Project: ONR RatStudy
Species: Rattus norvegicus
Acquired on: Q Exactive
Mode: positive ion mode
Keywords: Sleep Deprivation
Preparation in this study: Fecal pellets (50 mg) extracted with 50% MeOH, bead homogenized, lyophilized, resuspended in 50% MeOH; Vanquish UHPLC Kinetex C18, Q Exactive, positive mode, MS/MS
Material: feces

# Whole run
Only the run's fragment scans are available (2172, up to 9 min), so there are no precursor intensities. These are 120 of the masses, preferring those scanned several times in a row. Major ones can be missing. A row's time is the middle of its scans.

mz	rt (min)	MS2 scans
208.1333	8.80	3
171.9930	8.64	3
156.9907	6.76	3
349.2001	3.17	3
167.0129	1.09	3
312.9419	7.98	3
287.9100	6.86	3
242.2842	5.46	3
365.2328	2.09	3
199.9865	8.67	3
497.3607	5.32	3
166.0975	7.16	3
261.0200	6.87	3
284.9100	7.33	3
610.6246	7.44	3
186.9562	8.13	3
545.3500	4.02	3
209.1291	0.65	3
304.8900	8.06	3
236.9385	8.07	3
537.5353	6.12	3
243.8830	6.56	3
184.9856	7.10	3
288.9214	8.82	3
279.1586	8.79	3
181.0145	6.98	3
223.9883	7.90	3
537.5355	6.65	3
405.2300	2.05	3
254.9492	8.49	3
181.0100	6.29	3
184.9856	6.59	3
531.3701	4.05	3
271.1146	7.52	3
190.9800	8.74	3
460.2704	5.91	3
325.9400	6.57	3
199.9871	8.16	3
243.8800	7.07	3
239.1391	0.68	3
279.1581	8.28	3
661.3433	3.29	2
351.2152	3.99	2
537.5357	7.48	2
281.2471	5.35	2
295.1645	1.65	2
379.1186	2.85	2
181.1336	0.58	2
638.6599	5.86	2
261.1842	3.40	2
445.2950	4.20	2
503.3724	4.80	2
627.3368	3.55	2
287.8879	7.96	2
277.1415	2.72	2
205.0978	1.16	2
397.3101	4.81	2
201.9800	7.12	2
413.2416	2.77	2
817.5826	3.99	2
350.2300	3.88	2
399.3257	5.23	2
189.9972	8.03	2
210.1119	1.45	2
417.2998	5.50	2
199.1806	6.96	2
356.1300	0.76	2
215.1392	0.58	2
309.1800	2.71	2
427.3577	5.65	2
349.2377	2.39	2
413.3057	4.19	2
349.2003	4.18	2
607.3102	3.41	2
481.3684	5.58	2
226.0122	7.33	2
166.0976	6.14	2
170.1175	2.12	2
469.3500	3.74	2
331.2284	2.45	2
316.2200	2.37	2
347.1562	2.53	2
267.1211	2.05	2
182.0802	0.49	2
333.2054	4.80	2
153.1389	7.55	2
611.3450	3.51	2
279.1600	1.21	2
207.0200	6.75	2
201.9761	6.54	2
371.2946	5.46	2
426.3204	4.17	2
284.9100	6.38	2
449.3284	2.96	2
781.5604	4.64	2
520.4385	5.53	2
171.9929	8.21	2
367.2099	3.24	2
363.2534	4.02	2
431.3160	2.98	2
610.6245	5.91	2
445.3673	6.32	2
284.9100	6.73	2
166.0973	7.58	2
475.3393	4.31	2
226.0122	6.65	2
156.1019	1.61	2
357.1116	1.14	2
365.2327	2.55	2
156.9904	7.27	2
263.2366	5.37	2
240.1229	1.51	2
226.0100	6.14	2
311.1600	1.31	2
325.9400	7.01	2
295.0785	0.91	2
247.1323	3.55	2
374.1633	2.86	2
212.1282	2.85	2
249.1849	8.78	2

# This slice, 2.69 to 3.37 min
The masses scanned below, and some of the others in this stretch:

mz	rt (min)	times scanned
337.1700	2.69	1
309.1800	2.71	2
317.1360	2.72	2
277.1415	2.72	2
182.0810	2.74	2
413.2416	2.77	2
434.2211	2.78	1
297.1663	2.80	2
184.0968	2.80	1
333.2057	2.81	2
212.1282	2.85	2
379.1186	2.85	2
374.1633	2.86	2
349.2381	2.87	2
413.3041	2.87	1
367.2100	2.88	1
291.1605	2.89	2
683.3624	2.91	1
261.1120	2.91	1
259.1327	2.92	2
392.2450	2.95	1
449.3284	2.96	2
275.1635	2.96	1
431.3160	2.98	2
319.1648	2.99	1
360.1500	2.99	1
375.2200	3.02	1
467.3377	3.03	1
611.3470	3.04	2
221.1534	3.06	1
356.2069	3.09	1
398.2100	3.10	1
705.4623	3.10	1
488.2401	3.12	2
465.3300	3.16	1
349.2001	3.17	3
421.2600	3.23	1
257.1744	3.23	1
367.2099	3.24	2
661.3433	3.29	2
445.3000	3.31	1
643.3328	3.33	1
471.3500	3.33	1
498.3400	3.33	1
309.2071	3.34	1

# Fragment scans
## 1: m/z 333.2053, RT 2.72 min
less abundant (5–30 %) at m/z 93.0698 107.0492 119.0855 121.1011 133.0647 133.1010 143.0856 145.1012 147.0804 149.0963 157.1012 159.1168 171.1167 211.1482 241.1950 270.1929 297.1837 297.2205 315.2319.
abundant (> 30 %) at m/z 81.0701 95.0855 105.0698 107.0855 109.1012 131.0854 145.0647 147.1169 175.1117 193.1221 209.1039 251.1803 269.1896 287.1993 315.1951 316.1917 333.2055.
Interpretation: Likely formula C20H28O4 ([M+H]+, ion C20H29O4+).
Chance of each structure for C20H28O4 [M+H]+: Marrubiin, CC1CC2OC(=O)C3(C)CCCC(C)(C23)C1(O)CCc1ccoc1: 0.18; other: 0.82
Fragment ions: 81.0701 = C6H9+; 93.0698 = C7H9+; 95.0855 = C7H11+; 105.0698 = C8H9+; 107.0492 = C7H7O+; 107.0855 = C8H11+; 109.1012 = C8H13+; 119.0855 = C9H11+; 131.0854 = C10H11+; 133.0647 = C9H9O+; 133.1010 = C10H13+; 143.0856 = C11H11+; 145.0647 = C10H9O+; 145.1012 = C11H13+; 147.0804 = C10H11O+; 147.1169 = C11H15+; 149.0963 = C10H13O+; 157.1012 = C12H13+; 159.1168 = C12H15+; 171.1167 = C13H15+; 175.1117 = C12H15O+; 193.1221 = C12H17O2+; 211.1482 = C16H19+; 241.1950 = C18H25+; 251.1803 = C19H23+; 269.1896 = C19H25O+; 287.1993 = C19H27O2+; 297.1837 = C20H25O2+; 315.1951 = C20H27O3+; 333.2055 = C20H29O4+ (precursor)

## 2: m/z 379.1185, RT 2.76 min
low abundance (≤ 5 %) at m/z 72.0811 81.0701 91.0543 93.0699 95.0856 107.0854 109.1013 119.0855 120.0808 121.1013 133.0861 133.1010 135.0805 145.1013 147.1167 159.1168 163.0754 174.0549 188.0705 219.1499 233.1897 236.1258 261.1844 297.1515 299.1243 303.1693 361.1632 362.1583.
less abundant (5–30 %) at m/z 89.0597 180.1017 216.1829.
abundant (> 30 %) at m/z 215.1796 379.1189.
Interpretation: Tentative composition C17H24NaO6S+. This scan alone may not settle the call.
Fragment ions: 81.0701 = C6H9+; 89.0597 = C4H9O2+; 95.0856 = C7H11+; 107.0854 = C8H11+; 119.0855 = C9H11+; 133.0861 = C6H13O3+; 133.1010 = C10H13+; 145.1013 = C11H13+; 159.1168 = C12H15+; 163.0754 = C10H11O2+; 215.1796 = C16H23+; 299.1243 = C16H20NaO4+; 379.1189 = C17H24NaO6S+ (precursor)

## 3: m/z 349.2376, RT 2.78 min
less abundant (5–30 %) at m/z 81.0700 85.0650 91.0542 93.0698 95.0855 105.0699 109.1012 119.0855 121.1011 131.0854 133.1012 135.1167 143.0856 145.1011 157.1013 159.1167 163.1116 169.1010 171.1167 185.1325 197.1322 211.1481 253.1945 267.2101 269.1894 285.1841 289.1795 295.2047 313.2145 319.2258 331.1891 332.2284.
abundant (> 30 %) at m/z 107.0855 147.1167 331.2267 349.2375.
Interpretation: Tentatively Alfadolone, CC12CC(=O)C3C(CCC4CC(O)CCC43C)C1CCC2C(=O)CO or a related isomer (C21H32O4, [M+H]+).
Chance of each structure for C21H32O4 [M+H]+: Alfadolone, CC12CC(=O)C3C(CCC4CC(O)CCC43C)C1CCC2C(=O)CO: 0.46; CC(=O)C1(O)CCC2C3CCC4CC(O)CCC4(C)C3C(=O)CC21C: 0.20; CC(=O)C1CCC2C3CCC4CC(O)C(O)CC4(C)C3C(=O)CC12C: 0.07; other: 0.27
Fragment ions: 81.0700 = C6H9+; 85.0650 = C5H9O+; 91.0542 = C7H7+; 93.0698 = C7H9+; 95.0855 = C7H11+; 105.0699 = C8H9+; 107.0855 = C8H11+; 109.1012 = C8H13+; 119.0855 = C9H11+; 131.0854 = C10H11+; 133.1012 = C10H13+; 135.1167 = C10H15+; 143.0856 = C11H11+; 145.1011 = C11H13+; 147.1167 = C11H15+; 157.1013 = C12H13+; 159.1167 = C12H15+; 163.1116 = C11H15O+; 169.1010 = C13H13+; 171.1167 = C13H15+; 185.1325 = C14H17+; 253.1945 = C19H25+; 267.2101 = C20H27+; 269.1894 = C19H25O+; 285.1841 = C19H25O2+; 289.1795 = C18H25O3+; 295.2047 = C21H27O+; 313.2145 = C21H29O2+; 319.2258 = C20H31O3+; 331.2267 = C21H31O3+; 349.2375 = C21H33O4+ (precursor)

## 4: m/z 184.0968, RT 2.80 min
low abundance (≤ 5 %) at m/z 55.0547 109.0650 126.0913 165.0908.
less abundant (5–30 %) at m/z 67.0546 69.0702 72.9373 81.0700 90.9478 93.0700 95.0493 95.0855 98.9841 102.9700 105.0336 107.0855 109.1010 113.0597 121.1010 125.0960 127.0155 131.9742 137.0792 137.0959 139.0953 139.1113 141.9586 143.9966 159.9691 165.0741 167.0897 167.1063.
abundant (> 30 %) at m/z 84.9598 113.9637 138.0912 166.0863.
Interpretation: Likely formula C9H13NO3 ([M+H]+, ion C9H14NO3+).
Fragment ions: 55.0547 = C4H7+; 67.0546 = C5H7+; 69.0702 = C5H9+; 81.0700 = C6H9+; 93.0700 = C7H9+; 95.0493 = C6H7O+; 95.0855 = C7H11+; 105.0336 = C7H5O+; 107.0855 = C8H11+; 109.0650 = C7H9O+; 109.1010 = C8H13+; 113.0597 = C6H9O2+; 125.0960 = C8H13O+; 126.0913 = C7H12NO+; 138.0912 = C8H12NO+; 166.0863 = C9H12NO2+

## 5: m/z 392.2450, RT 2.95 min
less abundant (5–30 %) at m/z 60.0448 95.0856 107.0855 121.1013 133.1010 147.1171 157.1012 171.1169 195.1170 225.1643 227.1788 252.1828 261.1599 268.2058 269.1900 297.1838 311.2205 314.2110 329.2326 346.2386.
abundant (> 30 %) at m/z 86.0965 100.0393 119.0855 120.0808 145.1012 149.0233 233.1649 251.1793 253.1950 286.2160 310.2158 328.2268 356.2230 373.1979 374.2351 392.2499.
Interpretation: Precursor loses H2O to 374.2351, 2 H2O to 356.2230, CH2O2 to 346.2386. Candidate ion formulas, none certain: C22H34NO5+ 0.72. If right, neutral C22H33NO5, [M+H]+. Assuming C22H34NO5+: assigned ions: 374.2351 C22H32NO4+, 356.2230 C22H30NO3+, 346.2386 C21H32NO3+, 328.2268 C21H30NO2+, 314.2110 C20H28NO2+, 310.2158 C21H28NO+, 297.1838 C20H25O2+, 286.2160 C19H28NO+, 269.1900 C19H25O+, 268.2058 C19H26N+, 253.1950 C19H25+, 251.1793 C19H23+, 227.1788 C17H23+, 225.1643 C17H21+, 195.1170 C15H15+, 171.1169 C13H15+, 157.1012 C12H13+, 149.0233 C8H5O3+, 147.1171 C11H15+, 145.1012 C11H13+, 133.1010 C10H13+, 120.0808 C8H10N+, 119.0855 C9H11+, 107.0855 C8H11+, 100.0393 C4H6NO2+, 95.0856 C7H11+, 86.0965 C5H12N+, 60.0448 C2H6NO+. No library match.

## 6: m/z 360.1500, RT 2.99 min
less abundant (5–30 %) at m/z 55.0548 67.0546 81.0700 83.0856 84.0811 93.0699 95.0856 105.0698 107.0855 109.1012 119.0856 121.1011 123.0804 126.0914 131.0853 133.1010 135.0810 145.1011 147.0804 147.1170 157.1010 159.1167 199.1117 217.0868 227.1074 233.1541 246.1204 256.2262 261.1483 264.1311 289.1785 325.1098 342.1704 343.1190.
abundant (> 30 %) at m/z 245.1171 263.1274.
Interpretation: Fragments with one fitting formula: 159.1167 C12H15+, 157.1010 C12H13+, 147.1170 C11H15+, 145.1011 C11H13+, 133.1010 C10H13+, 131.0853 C10H11+, 119.0856 C9H11+, 109.1012 C8H13+, 107.0855 C8H11+, 105.0698 C8H9+, 95.0856 C7H11+, 93.0699 C7H9+, 84.0811 C5H10N+, 83.0856 C6H11+, 81.0700 C6H9+, 67.0546 C5H7+, 55.0548 C4H7+. No formula scored well. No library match.

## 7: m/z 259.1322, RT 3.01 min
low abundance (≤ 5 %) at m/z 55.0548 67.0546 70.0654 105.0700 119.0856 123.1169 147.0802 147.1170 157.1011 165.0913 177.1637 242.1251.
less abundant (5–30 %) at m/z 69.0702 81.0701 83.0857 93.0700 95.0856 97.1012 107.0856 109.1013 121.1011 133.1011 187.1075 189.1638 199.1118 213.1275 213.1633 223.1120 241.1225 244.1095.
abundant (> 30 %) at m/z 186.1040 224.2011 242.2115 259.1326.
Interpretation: Likely formula C16H18O3 ([M+H]+, ion C16H19O3+). Much of the strong signal is not assigned to this ion.

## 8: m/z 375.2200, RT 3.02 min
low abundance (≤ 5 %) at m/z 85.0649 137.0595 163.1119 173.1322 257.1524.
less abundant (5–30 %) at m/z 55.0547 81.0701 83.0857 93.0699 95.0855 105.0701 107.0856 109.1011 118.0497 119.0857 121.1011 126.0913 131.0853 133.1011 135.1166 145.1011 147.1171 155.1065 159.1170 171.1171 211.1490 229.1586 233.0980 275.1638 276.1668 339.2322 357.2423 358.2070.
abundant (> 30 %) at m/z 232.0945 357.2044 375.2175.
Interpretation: Fragments with one fitting formula: 171.1171 C13H15+, 159.1170 C12H15+, 147.1171 C11H15+, 145.1011 C11H13+, 135.1166 C10H15+, 133.1011 C10H13+, 131.0853 C10H11+, 119.0857 C9H11+, 118.0497 C4H8NO3+, 109.1011 C8H13+, 107.0856 C8H11+, 105.0701 C8H9+, 95.0855 C7H11+, 93.0699 C7H9+, 83.0857 C6H11+, 81.0701 C6H9+, 55.0547 C4H7+. No formula scored well. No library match.

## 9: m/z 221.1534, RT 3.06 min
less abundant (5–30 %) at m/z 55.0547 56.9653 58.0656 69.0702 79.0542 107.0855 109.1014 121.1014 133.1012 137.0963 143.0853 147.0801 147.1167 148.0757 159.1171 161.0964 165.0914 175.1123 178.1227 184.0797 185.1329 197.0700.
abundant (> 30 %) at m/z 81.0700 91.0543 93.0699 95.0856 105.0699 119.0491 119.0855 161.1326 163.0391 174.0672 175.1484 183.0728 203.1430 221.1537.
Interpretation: Composition C14H21O2+; not identified further.
Fragment ions: 55.0547 = C4H7+; 69.0702 = C5H9+; 79.0542 = C6H7+; 81.0700 = C6H9+; 91.0543 = C7H7+; 93.0699 = C7H9+; 95.0856 = C7H11+; 105.0699 = C8H9+; 107.0855 = C8H11+; 109.1014 = C8H13+; 119.0491 = C8H7O+; 119.0855 = C9H11+; 133.1012 = C10H13+; 137.0963 = C9H13O+; 143.0853 = C11H11+; 147.0801 = C10H11O+; 147.1167 = C11H15+; 159.1171 = C12H15+; 161.0964 = C11H13O+; 161.1326 = C12H17+; 165.0914 = C10H13O2+; 175.1123 = C12H15O+; 175.1484 = C13H19+; 185.1329 = C14H17+; 203.1430 = C14H19O+; 221.1537 = C14H21O2+ (precursor)

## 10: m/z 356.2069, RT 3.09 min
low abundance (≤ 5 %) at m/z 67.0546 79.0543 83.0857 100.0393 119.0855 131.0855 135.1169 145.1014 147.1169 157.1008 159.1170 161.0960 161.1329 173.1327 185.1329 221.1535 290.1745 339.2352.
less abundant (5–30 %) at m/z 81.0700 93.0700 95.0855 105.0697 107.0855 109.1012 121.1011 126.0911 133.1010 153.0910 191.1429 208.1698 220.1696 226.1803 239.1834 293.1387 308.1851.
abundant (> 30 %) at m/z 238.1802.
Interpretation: Tentative composition C18H30NO6+.
Fragment ions: 79.0543 = C6H7+; 81.0700 = C6H9+; 83.0857 = C6H11+; 93.0700 = C7H9+; 95.0855 = C7H11+; 100.0393 = C4H6NO2+; 105.0697 = C8H9+; 107.0855 = C8H11+; 109.1012 = C8H13+; 119.0855 = C9H11+; 126.0911 = C7H12NO+; 131.0855 = C10H11+; 133.1010 = C10H13+; 145.1014 = C11H13+; 147.1169 = C11H15+; 153.0910 = C9H13O2+; 159.1170 = C12H15+; 173.1327 = C13H17+; 191.1429 = C13H19O+; 208.1698 = C13H22NO+; 220.1696 = C14H22NO+; 221.1535 = C14H21O2+; 226.1803 = C13H24NO2+; 238.1802 = C14H24NO2+; 290.1745 = C17H24NO3+; 293.1387 = C16H21O5+; 308.1851 = C17H26NO4+

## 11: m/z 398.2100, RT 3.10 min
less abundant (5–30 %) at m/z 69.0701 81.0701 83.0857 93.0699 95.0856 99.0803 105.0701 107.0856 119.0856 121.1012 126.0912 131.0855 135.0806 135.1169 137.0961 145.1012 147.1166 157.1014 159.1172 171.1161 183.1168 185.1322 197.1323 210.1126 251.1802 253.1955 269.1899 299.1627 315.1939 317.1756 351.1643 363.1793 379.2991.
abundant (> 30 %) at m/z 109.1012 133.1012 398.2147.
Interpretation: Fragments with one fitting formula: 159.1172 C12H15+, 157.1014 C12H13+, 147.1166 C11H15+, 145.1012 C11H13+, 135.1169 C10H15+, 133.1012 C10H13+, 131.0855 C10H11+, 119.0856 C9H11+, 109.1012 C8H13+, 107.0856 C8H11+, 105.0701 C8H9+, 95.0856 C7H11+, 93.0699 C7H9+, 83.0857 C6H11+, 81.0701 C6H9+, 69.0701 C5H9+. Candidate ion formulas, none certain: C27H28NO2+ 0.30; C19H32N3O4S+ 0.13. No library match.

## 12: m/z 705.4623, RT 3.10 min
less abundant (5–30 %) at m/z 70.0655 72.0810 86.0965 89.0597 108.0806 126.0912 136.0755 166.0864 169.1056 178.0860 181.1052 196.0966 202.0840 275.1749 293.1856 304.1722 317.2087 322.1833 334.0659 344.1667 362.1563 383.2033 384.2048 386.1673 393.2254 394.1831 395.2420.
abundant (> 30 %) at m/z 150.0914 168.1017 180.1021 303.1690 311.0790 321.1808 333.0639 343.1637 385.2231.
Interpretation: Fragments with one fitting formula: 108.0806 C7H10N+, 89.0597 C4H9O2+, 86.0965 C5H12N+, 72.0810 C4H10N+, 70.0655 C4H8N+. No formula scored well. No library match.

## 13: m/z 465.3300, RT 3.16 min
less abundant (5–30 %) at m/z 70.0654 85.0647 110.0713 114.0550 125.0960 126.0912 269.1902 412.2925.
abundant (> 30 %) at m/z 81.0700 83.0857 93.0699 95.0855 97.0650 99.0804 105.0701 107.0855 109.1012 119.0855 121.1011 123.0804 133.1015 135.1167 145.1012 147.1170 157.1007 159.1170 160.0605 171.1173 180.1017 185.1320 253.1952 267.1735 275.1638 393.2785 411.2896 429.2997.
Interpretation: Fragments with one fitting formula: 171.1173 C13H15+, 159.1170 C12H15+, 147.1170 C11H15+, 145.1012 C11H13+, 135.1167 C10H15+, 133.1015 C10H13+, 119.0855 C9H11+, 114.0550 C5H8NO2+, 109.1012 C8H13+, 107.0855 C8H11+, 105.0701 C8H9+, 95.0855 C7H11+, 93.0699 C7H9+, 83.0857 C6H11+, 81.0700 C6H9+, 70.0654 C4H8N+. No formula scored well. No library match.

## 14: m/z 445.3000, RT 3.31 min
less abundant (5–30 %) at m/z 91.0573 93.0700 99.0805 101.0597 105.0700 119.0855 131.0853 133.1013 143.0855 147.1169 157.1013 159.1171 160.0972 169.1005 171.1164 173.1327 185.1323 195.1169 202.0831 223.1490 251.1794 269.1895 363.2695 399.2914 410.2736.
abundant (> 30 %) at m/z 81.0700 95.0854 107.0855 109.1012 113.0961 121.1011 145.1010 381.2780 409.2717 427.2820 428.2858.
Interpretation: Fragments with one fitting formula: 173.1327 C13H17+, 159.1171 C12H15+, 157.1013 C12H13+, 147.1169 C11H15+, 145.1010 C11H13+, 143.0855 C11H11+, 133.1013 C10H13+, 131.0853 C10H11+, 119.0855 C9H11+, 109.1012 C8H13+, 107.0855 C8H11+, 105.0700 C8H9+, 95.0854 C7H11+, 93.0700 C7H9+, 81.0700 C6H9+. No formula scored well. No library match.

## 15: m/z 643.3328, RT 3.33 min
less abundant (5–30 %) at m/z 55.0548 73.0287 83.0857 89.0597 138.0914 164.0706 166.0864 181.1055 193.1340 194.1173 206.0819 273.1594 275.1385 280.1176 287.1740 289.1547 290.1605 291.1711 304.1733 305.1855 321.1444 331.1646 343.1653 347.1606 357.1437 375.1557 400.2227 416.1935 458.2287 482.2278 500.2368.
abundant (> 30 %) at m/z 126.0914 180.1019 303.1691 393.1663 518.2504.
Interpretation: Likely formula C33H46N4O9 ([M+H]+, ion C33H47N4O9+).
Fragment ions: 55.0548 = C4H7+; 73.0287 = C3H5O2+; 83.0857 = C6H11+; 126.0914 = C7H12NO+; 138.0914 = C8H12NO+; 164.0706 = C9H10NO2+; 166.0864 = C9H12NO2+; 180.1019 = C10H14NO2+; 193.1340 = C11H17N2O+; 194.1173 = C11H16NO2+; 206.0819 = C11H12NO3+; 273.1594 = C16H21N2O2+; 275.1385 = C15H19N2O3+; 280.1176 = C14H18NO5+; 287.1740 = C17H23N2O2+; 289.1547 = C16H21N2O3+; 290.1605 = C13H24NO6+; 291.1711 = C16H23N2O3+; 303.1691 = C17H23N2O3+; 305.1855 = C17H25N2O3+; 321.1444 = C16H21N2O5+; 331.1646 = C18H23N2O4+; 343.1653 = C19H23N2O4+; 347.1606 = C18H23N2O5+; 357.1437 = C19H21N2O5+; 375.1557 = C19H23N2O6+; 393.1663 = C19H25N2O7+; 400.2227 = C22H30N3O4+; 416.1935 = C19H30NO9+; 458.2287 = C24H32N3O6+; 482.2278 = C26H32N3O6+; 500.2368 = C26H34N3O7+

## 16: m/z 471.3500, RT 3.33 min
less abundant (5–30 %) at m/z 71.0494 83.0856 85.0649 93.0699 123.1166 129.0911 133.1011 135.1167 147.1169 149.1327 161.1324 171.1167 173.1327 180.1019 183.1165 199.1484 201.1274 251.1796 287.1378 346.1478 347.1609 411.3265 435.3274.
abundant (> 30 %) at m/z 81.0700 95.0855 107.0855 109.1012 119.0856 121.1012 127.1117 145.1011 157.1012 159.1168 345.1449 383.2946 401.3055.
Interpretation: Tentative composition C30H47O4+. Another ion of the same compound would help confirm this.
Fragment ions: 71.0494 = C4H7O+; 81.0700 = C6H9+; 83.0856 = C6H11+; 85.0649 = C5H9O+; 93.0699 = C7H9+; 95.0855 = C7H11+; 107.0855 = C8H11+; 109.1012 = C8H13+; 119.0856 = C9H11+; 123.1166 = C9H15+; 127.1117 = C8H15O+; 129.0911 = C7H13O2+; 133.1011 = C10H13+; 135.1167 = C10H15+; 145.1011 = C11H13+; 147.1169 = C11H15+; 149.1327 = C11H17+; 157.1012 = C12H13+; 159.1168 = C12H15+; 161.1324 = C12H17+; 171.1167 = C13H15+; 173.1327 = C13H17+; 183.1165 = C14H15+; 199.1484 = C15H19+; 201.1274 = C14H17O+; 251.1796 = C19H23+; 383.2946 = C26H39O2+; 401.3055 = C26H41O3+; 411.3265 = C28H43O2+; 435.3274 = C30H43O2+

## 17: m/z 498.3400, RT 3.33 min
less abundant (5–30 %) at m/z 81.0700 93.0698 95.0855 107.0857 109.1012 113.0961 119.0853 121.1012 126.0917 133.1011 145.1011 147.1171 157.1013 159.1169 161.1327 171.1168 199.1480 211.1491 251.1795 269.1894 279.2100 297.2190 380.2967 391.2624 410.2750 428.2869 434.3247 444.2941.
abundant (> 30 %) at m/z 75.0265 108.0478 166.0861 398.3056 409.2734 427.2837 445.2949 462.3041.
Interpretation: Tentative composition C27H48NO7+. This scan alone may not settle the call.
Fragment ions: 81.0700 = C6H9+; 93.0698 = C7H9+; 95.0855 = C7H11+; 107.0857 = C8H11+; 109.1012 = C8H13+; 113.0961 = C7H13O+; 119.0853 = C9H11+; 133.1011 = C10H13+; 145.1011 = C11H13+; 147.1171 = C11H15+; 157.1013 = C12H13+; 159.1169 = C12H15+; 161.1327 = C12H17+; 166.0861 = C9H12NO2+; 171.1168 = C13H15+; 199.1480 = C15H19+; 211.1491 = C16H19+; 251.1795 = C19H23+; 269.1894 = C19H25O+; 380.2967 = C26H38NO+; 398.3056 = C26H40NO2+; 409.2734 = C27H37O3+; 427.2837 = C27H39O4+; 434.3247 = C26H44NO4+; 444.2941 = C23H42NO7+; 445.2949 = C27H41O5+

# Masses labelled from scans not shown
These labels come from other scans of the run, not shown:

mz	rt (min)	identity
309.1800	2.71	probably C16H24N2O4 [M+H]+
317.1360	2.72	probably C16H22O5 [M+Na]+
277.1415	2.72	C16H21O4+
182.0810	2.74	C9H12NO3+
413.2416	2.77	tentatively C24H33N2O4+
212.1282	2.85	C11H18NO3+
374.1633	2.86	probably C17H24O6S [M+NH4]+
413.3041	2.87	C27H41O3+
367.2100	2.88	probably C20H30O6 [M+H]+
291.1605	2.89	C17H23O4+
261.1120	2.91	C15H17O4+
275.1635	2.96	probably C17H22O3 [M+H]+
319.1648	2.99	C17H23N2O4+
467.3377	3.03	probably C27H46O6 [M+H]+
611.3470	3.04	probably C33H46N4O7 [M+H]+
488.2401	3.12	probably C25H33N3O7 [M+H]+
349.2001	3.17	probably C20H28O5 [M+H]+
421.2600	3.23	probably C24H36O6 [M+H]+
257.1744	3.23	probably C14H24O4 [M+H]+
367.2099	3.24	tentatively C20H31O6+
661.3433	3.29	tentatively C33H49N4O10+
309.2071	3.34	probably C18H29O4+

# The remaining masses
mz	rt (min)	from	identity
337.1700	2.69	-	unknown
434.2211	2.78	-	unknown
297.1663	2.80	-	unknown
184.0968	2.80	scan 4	probably C9H13NO3 [M+H]+
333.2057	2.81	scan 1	probably C20H28O4 [M+H]+
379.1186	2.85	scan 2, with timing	probably [M+Na]+ of the molecule that gives 374.1633 (C17H24O6S)
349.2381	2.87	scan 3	tentatively Alfadolone or an isomer, C21H32O4 [M+H]+
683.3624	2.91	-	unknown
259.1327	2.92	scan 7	probably C16H18O3 [M+H]+ (the spectrum may be mixed)
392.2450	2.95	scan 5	unknown
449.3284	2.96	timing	probably [M+H-H2O]+ of the molecule that gives 467.3377 (C27H46O6)
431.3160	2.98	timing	probably [M+H-2H2O]+ of the molecule that gives 467.3377 (C27H46O6)
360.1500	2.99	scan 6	unknown
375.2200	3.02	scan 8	unknown
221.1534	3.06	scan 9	C14H21O2+
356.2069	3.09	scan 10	tentatively C18H30NO6+
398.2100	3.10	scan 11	unknown
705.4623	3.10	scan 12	unknown
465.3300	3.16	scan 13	unknown
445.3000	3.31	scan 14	unknown
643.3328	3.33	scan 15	probably C33H46N4O9 [M+H]+
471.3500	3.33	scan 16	tentatively C30H47O4+
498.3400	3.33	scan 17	tentatively C27H48NO7+

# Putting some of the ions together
- At 2.86 min, 2 masses probably come from one molecule, C17H24O6S: 374.1633 [M+NH4]+ and 379.1186 [M+Na]+.
- At 3.03 min, 3 masses probably come from one molecule, C27H46O6: 467.3377 [M+H]+, 449.3284 [M+H-H2O]+ and 431.3160 [M+H-2H2O]+.